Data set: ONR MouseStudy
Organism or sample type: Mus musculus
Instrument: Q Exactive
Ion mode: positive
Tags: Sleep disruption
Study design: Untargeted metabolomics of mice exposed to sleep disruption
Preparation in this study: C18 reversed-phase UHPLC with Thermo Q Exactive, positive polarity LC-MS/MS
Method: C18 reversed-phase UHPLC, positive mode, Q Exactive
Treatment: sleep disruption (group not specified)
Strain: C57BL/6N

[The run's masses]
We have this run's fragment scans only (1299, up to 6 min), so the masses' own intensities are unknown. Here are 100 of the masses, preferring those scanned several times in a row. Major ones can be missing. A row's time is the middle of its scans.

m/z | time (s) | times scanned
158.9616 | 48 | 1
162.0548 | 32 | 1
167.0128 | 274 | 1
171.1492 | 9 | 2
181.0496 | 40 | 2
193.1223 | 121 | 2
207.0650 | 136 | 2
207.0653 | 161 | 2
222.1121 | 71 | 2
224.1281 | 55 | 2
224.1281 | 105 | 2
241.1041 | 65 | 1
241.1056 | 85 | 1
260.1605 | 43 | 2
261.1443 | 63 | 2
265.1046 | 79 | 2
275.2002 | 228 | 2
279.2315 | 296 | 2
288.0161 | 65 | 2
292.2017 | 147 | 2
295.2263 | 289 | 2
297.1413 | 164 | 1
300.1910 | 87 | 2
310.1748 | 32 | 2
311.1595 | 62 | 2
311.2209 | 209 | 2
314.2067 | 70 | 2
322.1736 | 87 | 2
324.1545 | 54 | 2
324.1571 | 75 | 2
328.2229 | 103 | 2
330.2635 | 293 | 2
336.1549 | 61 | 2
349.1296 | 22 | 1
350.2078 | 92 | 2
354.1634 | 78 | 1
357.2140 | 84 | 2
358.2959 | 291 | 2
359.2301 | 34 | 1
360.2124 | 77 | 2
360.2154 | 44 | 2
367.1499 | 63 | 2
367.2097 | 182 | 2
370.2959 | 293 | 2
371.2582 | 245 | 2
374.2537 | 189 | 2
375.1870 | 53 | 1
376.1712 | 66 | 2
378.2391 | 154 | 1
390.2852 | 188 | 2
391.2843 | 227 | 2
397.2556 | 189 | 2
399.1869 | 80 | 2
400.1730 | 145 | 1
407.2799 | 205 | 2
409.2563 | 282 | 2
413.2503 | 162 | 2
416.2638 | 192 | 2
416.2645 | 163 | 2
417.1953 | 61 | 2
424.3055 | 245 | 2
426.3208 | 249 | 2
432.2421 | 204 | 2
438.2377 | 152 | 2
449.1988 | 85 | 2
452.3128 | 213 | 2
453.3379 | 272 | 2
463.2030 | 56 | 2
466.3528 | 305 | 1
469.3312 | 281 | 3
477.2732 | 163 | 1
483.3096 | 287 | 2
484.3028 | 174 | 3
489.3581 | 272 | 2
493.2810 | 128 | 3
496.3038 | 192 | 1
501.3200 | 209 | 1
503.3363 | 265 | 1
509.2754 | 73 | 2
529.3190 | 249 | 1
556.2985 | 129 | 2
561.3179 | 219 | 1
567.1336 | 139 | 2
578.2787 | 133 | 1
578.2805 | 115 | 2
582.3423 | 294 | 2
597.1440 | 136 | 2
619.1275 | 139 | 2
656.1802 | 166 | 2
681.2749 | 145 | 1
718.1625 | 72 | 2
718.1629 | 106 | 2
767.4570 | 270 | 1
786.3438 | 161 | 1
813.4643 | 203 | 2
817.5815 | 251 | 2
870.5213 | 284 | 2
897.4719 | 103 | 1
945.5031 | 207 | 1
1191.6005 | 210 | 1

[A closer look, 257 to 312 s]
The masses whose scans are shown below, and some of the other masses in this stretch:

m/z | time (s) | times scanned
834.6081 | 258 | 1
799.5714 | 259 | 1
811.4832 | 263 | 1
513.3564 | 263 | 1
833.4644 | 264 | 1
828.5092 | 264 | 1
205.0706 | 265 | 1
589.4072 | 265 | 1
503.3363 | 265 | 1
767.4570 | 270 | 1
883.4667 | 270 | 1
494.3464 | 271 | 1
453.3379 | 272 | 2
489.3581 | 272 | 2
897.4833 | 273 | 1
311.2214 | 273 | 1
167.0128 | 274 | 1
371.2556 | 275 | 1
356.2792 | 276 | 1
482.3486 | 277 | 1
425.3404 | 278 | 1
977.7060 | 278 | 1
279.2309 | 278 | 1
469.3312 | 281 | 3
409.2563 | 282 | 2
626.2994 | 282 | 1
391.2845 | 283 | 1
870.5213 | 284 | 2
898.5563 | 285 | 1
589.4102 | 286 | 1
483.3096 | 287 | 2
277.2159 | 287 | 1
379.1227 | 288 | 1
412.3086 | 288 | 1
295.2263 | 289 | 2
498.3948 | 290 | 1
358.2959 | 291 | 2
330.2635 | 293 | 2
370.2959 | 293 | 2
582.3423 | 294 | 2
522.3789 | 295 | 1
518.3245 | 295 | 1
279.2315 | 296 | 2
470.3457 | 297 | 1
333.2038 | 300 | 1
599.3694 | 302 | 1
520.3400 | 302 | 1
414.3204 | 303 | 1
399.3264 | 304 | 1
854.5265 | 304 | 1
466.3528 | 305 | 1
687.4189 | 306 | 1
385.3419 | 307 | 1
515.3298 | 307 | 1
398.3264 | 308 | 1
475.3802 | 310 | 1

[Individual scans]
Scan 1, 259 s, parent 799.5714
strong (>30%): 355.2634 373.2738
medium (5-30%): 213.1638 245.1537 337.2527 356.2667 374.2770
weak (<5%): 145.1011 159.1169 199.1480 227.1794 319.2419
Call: Ion formula C48H79O9+; adduct and structure open. Another ion of the same compound would help confirm this. Estimated probability 0.92.
Peak assignments: m/z 159.1169 C12H15+ | m/z 213.1638 C16H21+ | m/z 245.1537 C16H21O2+ | m/z 319.2419 C24H31+ | m/z 337.2527 C24H33O+ | m/z 355.2634 C24H35O2+ | m/z 373.2738 C24H37O3+

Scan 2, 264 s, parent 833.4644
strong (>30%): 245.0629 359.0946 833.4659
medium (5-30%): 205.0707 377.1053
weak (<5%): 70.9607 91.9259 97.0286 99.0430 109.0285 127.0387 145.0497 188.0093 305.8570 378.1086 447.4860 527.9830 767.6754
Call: Likely formula C43H70O14 ([M+Na]+, ion C43H70NaO14+). Estimated probability 0.96. Likely class: Prenol lipids.
Peak assignments: m/z 97.0286 C5H5O2+ | m/z 109.0285 C6H5O2+ | m/z 127.0387 C6H7O3+ | m/z 145.0497 C6H9O4+ | m/z 205.0707 C8H13O6+ | m/z 245.0629 C8H14NaO7+ | m/z 359.0946 C13H20NaO10+ | m/z 377.1053 C13H22NaO11+ | m/z 833.4659 C43H70NaO14+ precursor

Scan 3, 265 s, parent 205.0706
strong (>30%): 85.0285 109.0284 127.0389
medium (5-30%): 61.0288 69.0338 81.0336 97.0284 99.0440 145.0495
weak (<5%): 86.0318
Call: Ion formula C8H13O6+; adduct and structure open. Estimated probability 1.00.
Peak assignments: m/z 61.0288 C2H5O2+ (C6H8O4 lost) | m/z 69.0338 C4H5O+ (C4H8O5 lost) | m/z 81.0336 C5H5O+ (C3H8O5 lost) | m/z 85.0285 C4H5O2+ (C4H8O4 lost) | m/z 97.0284 C5H5O2+ (C3H8O4 lost) | m/z 99.0440 C5H7O2+ (C3H6O4 lost) | m/z 109.0284 C6H5O2+ | m/z 127.0389 C6H7O3+ (C2H6O3 lost) | m/z 145.0495 C6H9O4+ (C2H4O2 lost)

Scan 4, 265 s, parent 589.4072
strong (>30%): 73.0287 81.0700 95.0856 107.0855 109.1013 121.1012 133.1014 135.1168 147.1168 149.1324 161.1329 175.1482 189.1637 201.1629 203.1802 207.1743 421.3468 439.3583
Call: Ion formula C35H57O7+; adduct and structure open. Estimated probability 1.00. Likely class: Prenol lipids.
Peak assignments: m/z 73.0287 C3H5O2+ | m/z 81.0700 C6H9+ | m/z 95.0856 C7H11+ | m/z 107.0855 C8H11+ | m/z 109.1013 C8H13+ | m/z 121.1012 C9H13+ | m/z 133.1014 C10H13+ | m/z 135.1168 C10H15+ | m/z 147.1168 C11H15+ | m/z 149.1324 C11H17+ | m/z 161.1329 C12H17+ | m/z 175.1482 C13H19+ | m/z 189.1637 C14H21+ | m/z 201.1629 C15H21+ | m/z 203.1802 C15H23+ | m/z 207.1743 C14H23O+ | m/z 421.3468 C30H45O+ (C5H12O6 lost) | m/z 439.3583 C30H47O2+ (C5H10O5 lost)

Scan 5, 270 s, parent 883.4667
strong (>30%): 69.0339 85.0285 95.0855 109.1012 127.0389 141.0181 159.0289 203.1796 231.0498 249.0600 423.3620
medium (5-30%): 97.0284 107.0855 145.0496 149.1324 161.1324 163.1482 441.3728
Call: Ion formula C45H71O17+; adduct and structure open. Estimated probability 0.95.
Peak assignments: m/z 69.0339 C4H5O+ | m/z 85.0285 C4H5O2+ | m/z 95.0855 C7H11+ | m/z 97.0284 C5H5O2+ | m/z 107.0855 C8H11+ | m/z 109.1012 C8H13+ | m/z 127.0389 C6H7O3+ | m/z 141.0181 C6H5O4+ | m/z 145.0496 C6H9O4+ | m/z 149.1324 C11H17+ | m/z 159.0289 C6H7O5+ | m/z 161.1324 C12H17+ | m/z 163.1482 C12H19+ | m/z 203.1796 C15H23+ | m/z 231.0498 C9H11O7+ | m/z 249.0600 C9H13O8+ | m/z 423.3620 C30H47O+ | m/z 441.3728 C30H49O2+

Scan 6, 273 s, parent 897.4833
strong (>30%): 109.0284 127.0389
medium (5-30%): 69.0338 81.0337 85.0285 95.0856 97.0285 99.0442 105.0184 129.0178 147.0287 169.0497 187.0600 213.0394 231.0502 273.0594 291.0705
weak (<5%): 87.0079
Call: Ion formula C46H73O17+; adduct and structure open. Estimated probability 0.95.
Peak assignments: m/z 69.0338 C4H5O+ | m/z 81.0337 C5H5O+ | m/z 85.0285 C4H5O2+ | m/z 87.0079 C3H3O3+ | m/z 95.0856 C7H11+ | m/z 97.0285 C5H5O2+ | m/z 99.0442 C5H7O2+ | m/z 105.0184 C3H5O4+ | m/z 109.0284 C6H5O2+ | m/z 127.0389 C6H7O3+ | m/z 129.0178 C5H5O4+ | m/z 147.0287 C5H7O5+ | m/z 169.0497 C8H9O4+ | m/z 187.0600 C8H11O5+ | m/z 213.0394 C9H9O6+ | m/z 231.0502 C9H11O7+ | m/z 273.0594 C11H13O8+ | m/z 291.0705 C11H15O9+

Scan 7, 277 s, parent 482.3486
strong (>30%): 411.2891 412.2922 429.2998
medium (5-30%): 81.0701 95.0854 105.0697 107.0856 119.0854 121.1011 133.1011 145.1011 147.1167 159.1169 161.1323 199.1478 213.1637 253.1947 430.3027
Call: Likely formula C27H44O6 ([M+NH4]+, ion C27H48NO6+). Estimated probability 0.90. Likely class: Steroids and steroid derivatives.
Candidates for C27H44O6 [M+NH4]+, with the chance of each: 15% CC(CC=CC(CO)C(=O)O)C1CCC2C3C(O)CC4CC(O)CCC4(C)C3CC(O)C12C | 85% none of these
Peak assignments: m/z 81.0701 C6H9+ | m/z 95.0854 C7H11+ | m/z 105.0697 C8H9+ | m/z 107.0856 C8H11+ | m/z 119.0854 C9H11+ | m/z 121.1011 C9H13+ | m/z 133.1011 C10H13+ | m/z 145.1011 C11H13+ | m/z 147.1167 C11H15+ | m/z 159.1169 C12H15+ | m/z 161.1323 C12H17+ | m/z 199.1478 C15H19+ | m/z 213.1637 C16H21+ | m/z 253.1947 C19H25+ | m/z 411.2891 C27H39O3+ | m/z 429.2998 C27H41O4+ (2 H2O + NH3 lost)

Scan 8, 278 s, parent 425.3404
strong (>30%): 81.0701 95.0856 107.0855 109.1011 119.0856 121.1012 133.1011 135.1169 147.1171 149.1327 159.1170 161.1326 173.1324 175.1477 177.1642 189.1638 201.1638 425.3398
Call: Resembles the [M+H]+ spectrum of a known compound (CC(=CCCC(C)C1CCC2(C)C3=CCC4C(C)(C)C(=O)CCC4(C)C3CCC12C)C(=O)O, m/z 455.3520); the precursor differs by -CH2O. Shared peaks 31, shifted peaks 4. Formula C29H44O2, [M+H]+. Treat the relationship as a lead only.
Peak assignments: m/z 81.0701 C6H9+ | m/z 95.0856 C7H11+ | m/z 107.0855 C8H11+ | m/z 109.1011 C8H13+ | m/z 119.0856 C9H11+ | m/z 121.1012 C9H13+ | m/z 133.1011 C10H13+ | m/z 135.1169 C10H15+ | m/z 147.1171 C11H15+ | m/z 149.1327 C11H17+ | m/z 159.1170 C12H15+ | m/z 161.1326 C12H17+ | m/z 173.1324 C13H17+ | m/z 175.1477 C13H19+ | m/z 177.1642 C13H21+ | m/z 189.1638 C14H21+ | m/z 201.1638 C15H21+ | m/z 425.3398 C29H45O2+ precursor

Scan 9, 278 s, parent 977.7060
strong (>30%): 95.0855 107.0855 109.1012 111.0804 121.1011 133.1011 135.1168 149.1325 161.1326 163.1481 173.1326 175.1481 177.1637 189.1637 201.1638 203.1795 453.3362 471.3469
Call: Ion formula C60H97O10+; adduct and structure open. Estimated probability 0.93.
Peak assignments: m/z 95.0855 C7H11+ | m/z 107.0855 C8H11+ | m/z 109.1012 C8H13+ | m/z 111.0804 C7H11O+ | m/z 121.1011 C9H13+ | m/z 133.1011 C10H13+ | m/z 135.1168 C10H15+ | m/z 149.1325 C11H17+ | m/z 161.1326 C12H17+ | m/z 163.1481 C12H19+ | m/z 173.1326 C13H17+ | m/z 175.1481 C13H19+ | m/z 177.1637 C13H21+ | m/z 189.1637 C14H21+ | m/z 201.1638 C15H21+ | m/z 203.1795 C15H23+ | m/z 453.3362 C30H45O3+ | m/z 471.3469 C30H47O4+

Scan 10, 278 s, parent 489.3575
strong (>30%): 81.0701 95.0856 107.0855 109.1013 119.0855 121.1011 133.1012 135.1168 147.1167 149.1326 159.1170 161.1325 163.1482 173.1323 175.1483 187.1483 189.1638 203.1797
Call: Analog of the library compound (CC(=CCCC(C)C1CCC2(C)C3=CCC4C(C)(C)C(=O)CCC4(C)C3CCC12C)C(=O)O); mass difference +34.0055, +H2O2. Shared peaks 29, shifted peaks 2. Ion C30H49O5+, neutral C30H48O5. Probably two hydroxyls across a double bond; the site is not known. The scaffold is a hypothesis.
Peak assignments: m/z 81.0701 C6H9+ | m/z 95.0856 C7H11+ | m/z 107.0855 C8H11+ | m/z 109.1013 C8H13+ | m/z 119.0855 C9H11+ | m/z 121.1011 C9H13+ | m/z 133.1012 C10H13+ | m/z 135.1168 C10H15+ | m/z 147.1167 C11H15+ | m/z 149.1326 C11H17+ | m/z 159.1170 C12H15+ | m/z 161.1325 C12H17+ | m/z 163.1482 C12H19+ | m/z 173.1323 C13H17+ | m/z 175.1483 C13H19+ | m/z 187.1483 C14H19+ | m/z 189.1638 C14H21+ | m/z 203.1797 C15H23+

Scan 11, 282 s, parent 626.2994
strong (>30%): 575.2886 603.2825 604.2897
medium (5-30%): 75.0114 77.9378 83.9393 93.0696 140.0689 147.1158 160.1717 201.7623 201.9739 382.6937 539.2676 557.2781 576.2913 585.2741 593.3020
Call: By mass alone: 93.0696 C7H9+.

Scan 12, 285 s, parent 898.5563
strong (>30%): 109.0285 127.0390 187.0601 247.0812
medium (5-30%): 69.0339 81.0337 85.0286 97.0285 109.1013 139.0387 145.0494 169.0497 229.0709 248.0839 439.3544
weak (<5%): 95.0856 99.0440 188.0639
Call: By mass alone: 127.0390 C6H7O3+, 109.1013 C8H13+, 109.0285 C6H5O2+, 97.0285 C5H5O2+, 85.0286 C4H5O2+, 81.0337 C5H5O+, 69.0339 C4H5O+.

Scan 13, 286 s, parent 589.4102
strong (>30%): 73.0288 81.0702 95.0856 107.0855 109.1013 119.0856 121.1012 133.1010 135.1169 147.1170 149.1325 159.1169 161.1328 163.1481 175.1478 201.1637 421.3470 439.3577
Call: Ion formula C35H57O7+; adduct and structure open. Estimated probability 1.00.
Peak assignments: m/z 73.0288 C3H5O2+ | m/z 81.0702 C6H9+ | m/z 95.0856 C7H11+ | m/z 107.0855 C8H11+ | m/z 109.1013 C8H13+ | m/z 119.0856 C9H11+ | m/z 121.1012 C9H13+ | m/z 133.1010 C10H13+ | m/z 135.1169 C10H15+ | m/z 147.1170 C11H15+ | m/z 149.1325 C11H17+ | m/z 159.1169 C12H15+ | m/z 161.1328 C12H17+ | m/z 163.1481 C12H19+ | m/z 175.1478 C13H19+ | m/z 201.1637 C15H21+ | m/z 421.3470 C30H45O+ (C5H12O6 lost) | m/z 439.3577 C30H47O2+ (C5H10O5 lost)

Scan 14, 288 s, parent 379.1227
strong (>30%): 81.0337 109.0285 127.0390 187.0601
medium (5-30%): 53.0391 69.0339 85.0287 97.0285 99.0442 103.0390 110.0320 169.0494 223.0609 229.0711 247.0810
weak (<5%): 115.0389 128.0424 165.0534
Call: Ion formula C15H23O11+; adduct and structure open. Estimated probability 1.00.
Peak assignments: m/z 53.0391 C4H5+ | m/z 69.0339 C4H5O+ | m/z 81.0337 C5H5O+ | m/z 85.0287 C4H5O2+ | m/z 97.0285 C5H5O2+ | m/z 99.0442 C5H7O2+ | m/z 103.0390 C4H7O3+ | m/z 109.0285 C6H5O2+ | m/z 115.0389 C5H7O3+ | m/z 127.0390 C6H7O3+ | m/z 169.0494 C8H9O4+ | m/z 187.0601 C8H11O5+ (C7H12O6 lost) | m/z 229.0711 C10H13O6+ (C5H10O5 lost) | m/z 247.0810 C10H15O7+ (C5H8O4 lost)

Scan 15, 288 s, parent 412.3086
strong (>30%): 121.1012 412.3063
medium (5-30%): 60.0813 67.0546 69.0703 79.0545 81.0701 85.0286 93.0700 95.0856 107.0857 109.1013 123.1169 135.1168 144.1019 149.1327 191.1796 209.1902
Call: By mass alone: 149.1327 C11H17+, 135.1168 C10H15+, 123.1169 C9H15+, 121.1012 C9H13+, 109.1013 C8H13+, 107.0857 C8H11+, 95.0856 C7H11+, 93.0700 C7H9+, 85.0286 C4H5O2+, 81.0701 C6H9+, 79.0545 C6H7+, 69.0703 C5H9+, 67.0546 C5H7+, 60.0813 C3H10N+.

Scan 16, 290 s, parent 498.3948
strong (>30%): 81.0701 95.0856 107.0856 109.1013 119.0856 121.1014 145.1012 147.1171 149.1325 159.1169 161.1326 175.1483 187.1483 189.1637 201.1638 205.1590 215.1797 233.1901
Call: Ion formula C32H52NO3+; adduct and structure open. Estimated probability 0.97.
Peak assignments: m/z 81.0701 C6H9+ | m/z 95.0856 C7H11+ | m/z 107.0856 C8H11+ | m/z 109.1013 C8H13+ | m/z 119.0856 C9H11+ | m/z 121.1014 C9H13+ | m/z 145.1012 C11H13+ | m/z 147.1171 C11H15+ | m/z 149.1325 C11H17+ | m/z 159.1169 C12H15+ | m/z 161.1326 C12H17+ | m/z 175.1483 C13H19+ | m/z 187.1483 C14H19+ | m/z 189.1637 C14H21+ | m/z 201.1638 C15H21+ | m/z 205.1590 C14H21O+ | m/z 215.1797 C16H23+ | m/z 233.1901 C16H25O+

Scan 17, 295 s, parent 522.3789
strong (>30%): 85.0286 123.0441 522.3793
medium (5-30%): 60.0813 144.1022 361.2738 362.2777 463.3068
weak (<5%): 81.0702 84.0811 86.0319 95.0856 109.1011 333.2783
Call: Likely formula C30H51NO6 ([M+H]+, ion C30H52NO6+). Estimated probability 0.96. Likely class: Fatty Acyls.
Candidates for C30H51NO6 [M+H]+, with the chance of each: 18% C[N+](C)(C)CC(CC(=O)[O-])OC(=O)CCCCCCCCCCCCCCCCc1cc(O)cc(O)c1 (in silico) | 3% CC(CCCCCCCCCCCCCCc1cc(O)cc(O)c1)C(=O)OC(CC(=O)[O-])C[N+](C)(C)C (in silico) | 79% none of these
Peak assignments: m/z 60.0813 C3H10N+ | m/z 81.0702 C6H9+ | m/z 85.0286 C4H5O2+ | m/z 95.0856 C7H11+ | m/z 123.0441 C7H7O2+ | m/z 144.1022 C7H14NO2+ | m/z 361.2738 C23H37O3+ (C7H15NO3 lost) | m/z 463.3068 C27H43O6+ (C3H9N lost) | m/z 522.3793 C30H52NO6+ precursor

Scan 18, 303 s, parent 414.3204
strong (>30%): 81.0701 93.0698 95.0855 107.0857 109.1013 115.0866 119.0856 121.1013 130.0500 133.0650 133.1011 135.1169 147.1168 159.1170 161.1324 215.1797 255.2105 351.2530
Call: Ion formula C23H44NO5+; adduct and structure open. Estimated probability 1.00. Likely class: Prenol lipids.
Peak assignments: m/z 81.0701 C6H9+ | m/z 93.0698 C7H9+ | m/z 95.0855 C7H11+ | m/z 107.0857 C8H11+ | m/z 109.1013 C8H13+ | m/z 119.0856 C9H11+ | m/z 121.1013 C9H13+ | m/z 133.0650 C9H9O+ | m/z 133.1011 C10H13+ | m/z 135.1169 C10H15+ | m/z 147.1168 C11H15+ | m/z 159.1170 C12H15+ | m/z 161.1324 C12H17+ | m/z 215.1797 C16H23+ | m/z 351.2530 C21H35O4+

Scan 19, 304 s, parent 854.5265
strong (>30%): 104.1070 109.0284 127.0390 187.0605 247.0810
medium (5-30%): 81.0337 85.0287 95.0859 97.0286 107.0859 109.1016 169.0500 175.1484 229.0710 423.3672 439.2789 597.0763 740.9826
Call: By mass alone: 109.1016 C8H13+, 107.0859 C8H11+, 104.1070 C5H14NO+, 97.0286 C5H5O2+, 95.0859 C7H11+, 85.0287 C4H5O2+, 81.0337 C5H5O+.

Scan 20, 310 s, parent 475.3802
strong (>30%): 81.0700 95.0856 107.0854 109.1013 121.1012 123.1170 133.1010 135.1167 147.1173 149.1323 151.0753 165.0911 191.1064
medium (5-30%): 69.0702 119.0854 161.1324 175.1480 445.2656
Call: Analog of Uvaol (CC1CCC2(CO)CCC3(C)C(=CCC4C5(C)CCC(O)C(C)(C)C5CCC43C)C2C1C); mass difference +31.9898, +O2. 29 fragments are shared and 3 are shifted. Formula C30H50O4, [M+H]+. Suggests two more oxygens. The scaffold is a hypothesis.
Peak assignments: m/z 69.0702 C5H9+ | m/z 81.0700 C6H9+ | m/z 95.0856 C7H11+ | m/z 107.0854 C8H11+ | m/z 109.1013 C8H13+ | m/z 119.0854 C9H11+ | m/z 121.1012 C9H13+ | m/z 123.1170 C9H15+ | m/z 133.1010 C10H13+ | m/z 135.1167 C10H15+ | m/z 147.1173 C11H15+ | m/z 149.1323 C11H17+ | m/z 151.0753 C9H11O2+ | m/z 161.1324 C12H17+ | m/z 165.0911 C10H13O2+ | m/z 175.1480 C13H19+ | m/z 191.1064 C12H15O2+

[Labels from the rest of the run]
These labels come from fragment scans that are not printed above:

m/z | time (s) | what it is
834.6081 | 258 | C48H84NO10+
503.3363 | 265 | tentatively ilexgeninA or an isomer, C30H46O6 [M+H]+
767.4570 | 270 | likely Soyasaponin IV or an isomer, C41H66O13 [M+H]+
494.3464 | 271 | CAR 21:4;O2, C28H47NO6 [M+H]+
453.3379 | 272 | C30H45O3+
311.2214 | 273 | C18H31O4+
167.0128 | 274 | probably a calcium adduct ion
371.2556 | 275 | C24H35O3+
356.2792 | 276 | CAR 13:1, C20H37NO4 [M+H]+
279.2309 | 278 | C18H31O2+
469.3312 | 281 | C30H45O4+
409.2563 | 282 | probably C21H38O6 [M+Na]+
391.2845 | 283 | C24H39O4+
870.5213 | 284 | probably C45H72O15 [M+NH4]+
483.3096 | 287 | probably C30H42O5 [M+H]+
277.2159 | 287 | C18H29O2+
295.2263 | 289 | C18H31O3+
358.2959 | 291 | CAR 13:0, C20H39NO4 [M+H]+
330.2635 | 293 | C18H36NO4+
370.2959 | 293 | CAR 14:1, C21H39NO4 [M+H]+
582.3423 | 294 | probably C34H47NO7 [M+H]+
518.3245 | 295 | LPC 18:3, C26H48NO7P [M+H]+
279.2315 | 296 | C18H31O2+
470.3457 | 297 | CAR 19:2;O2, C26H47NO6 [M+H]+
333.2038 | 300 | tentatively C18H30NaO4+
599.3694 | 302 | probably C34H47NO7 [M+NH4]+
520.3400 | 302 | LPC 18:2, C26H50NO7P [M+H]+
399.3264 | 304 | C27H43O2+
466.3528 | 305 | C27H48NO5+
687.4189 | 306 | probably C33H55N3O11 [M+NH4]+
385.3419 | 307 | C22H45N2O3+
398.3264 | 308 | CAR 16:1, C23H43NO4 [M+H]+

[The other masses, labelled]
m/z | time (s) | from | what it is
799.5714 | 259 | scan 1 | probably C48H79O9+
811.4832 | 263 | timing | probably [M+H]+ of the molecule that gives 833.4644 (C43H70O14)
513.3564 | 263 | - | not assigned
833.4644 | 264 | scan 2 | probably C43H70O14 [M+Na]+
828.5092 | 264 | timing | probably [M+NH4]+ of the molecule that gives 833.4644 (C43H70O14)
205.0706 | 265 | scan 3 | C8H13O6+
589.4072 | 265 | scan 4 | C35H57O7+
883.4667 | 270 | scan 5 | C45H71O17+
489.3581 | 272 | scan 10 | C30H49O5+
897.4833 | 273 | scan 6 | C46H73O17+
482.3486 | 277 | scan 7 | probably C27H44O6 [M+NH4]+
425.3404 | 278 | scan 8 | probably C29H44O2 [M+H]+
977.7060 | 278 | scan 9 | C60H97O10+
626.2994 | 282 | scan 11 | not assigned
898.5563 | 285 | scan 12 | not assigned
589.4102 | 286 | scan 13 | C35H57O7+
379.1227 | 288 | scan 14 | C15H23O11+
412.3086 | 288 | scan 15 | not assigned
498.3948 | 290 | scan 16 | C32H52NO3+
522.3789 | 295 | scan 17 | probably C30H51NO6 [M+H]+
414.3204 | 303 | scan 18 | C23H44NO5+
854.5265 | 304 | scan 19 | not assigned
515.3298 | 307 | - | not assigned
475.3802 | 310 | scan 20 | probably C30H50O4 [M+H]+

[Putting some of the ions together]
- At 264 s, 3 masses probably come from one molecule, C43H70O14: 833.4644 [M+Na]+, 811.4832 [M+H]+ and 828.5092 [M+NH4]+.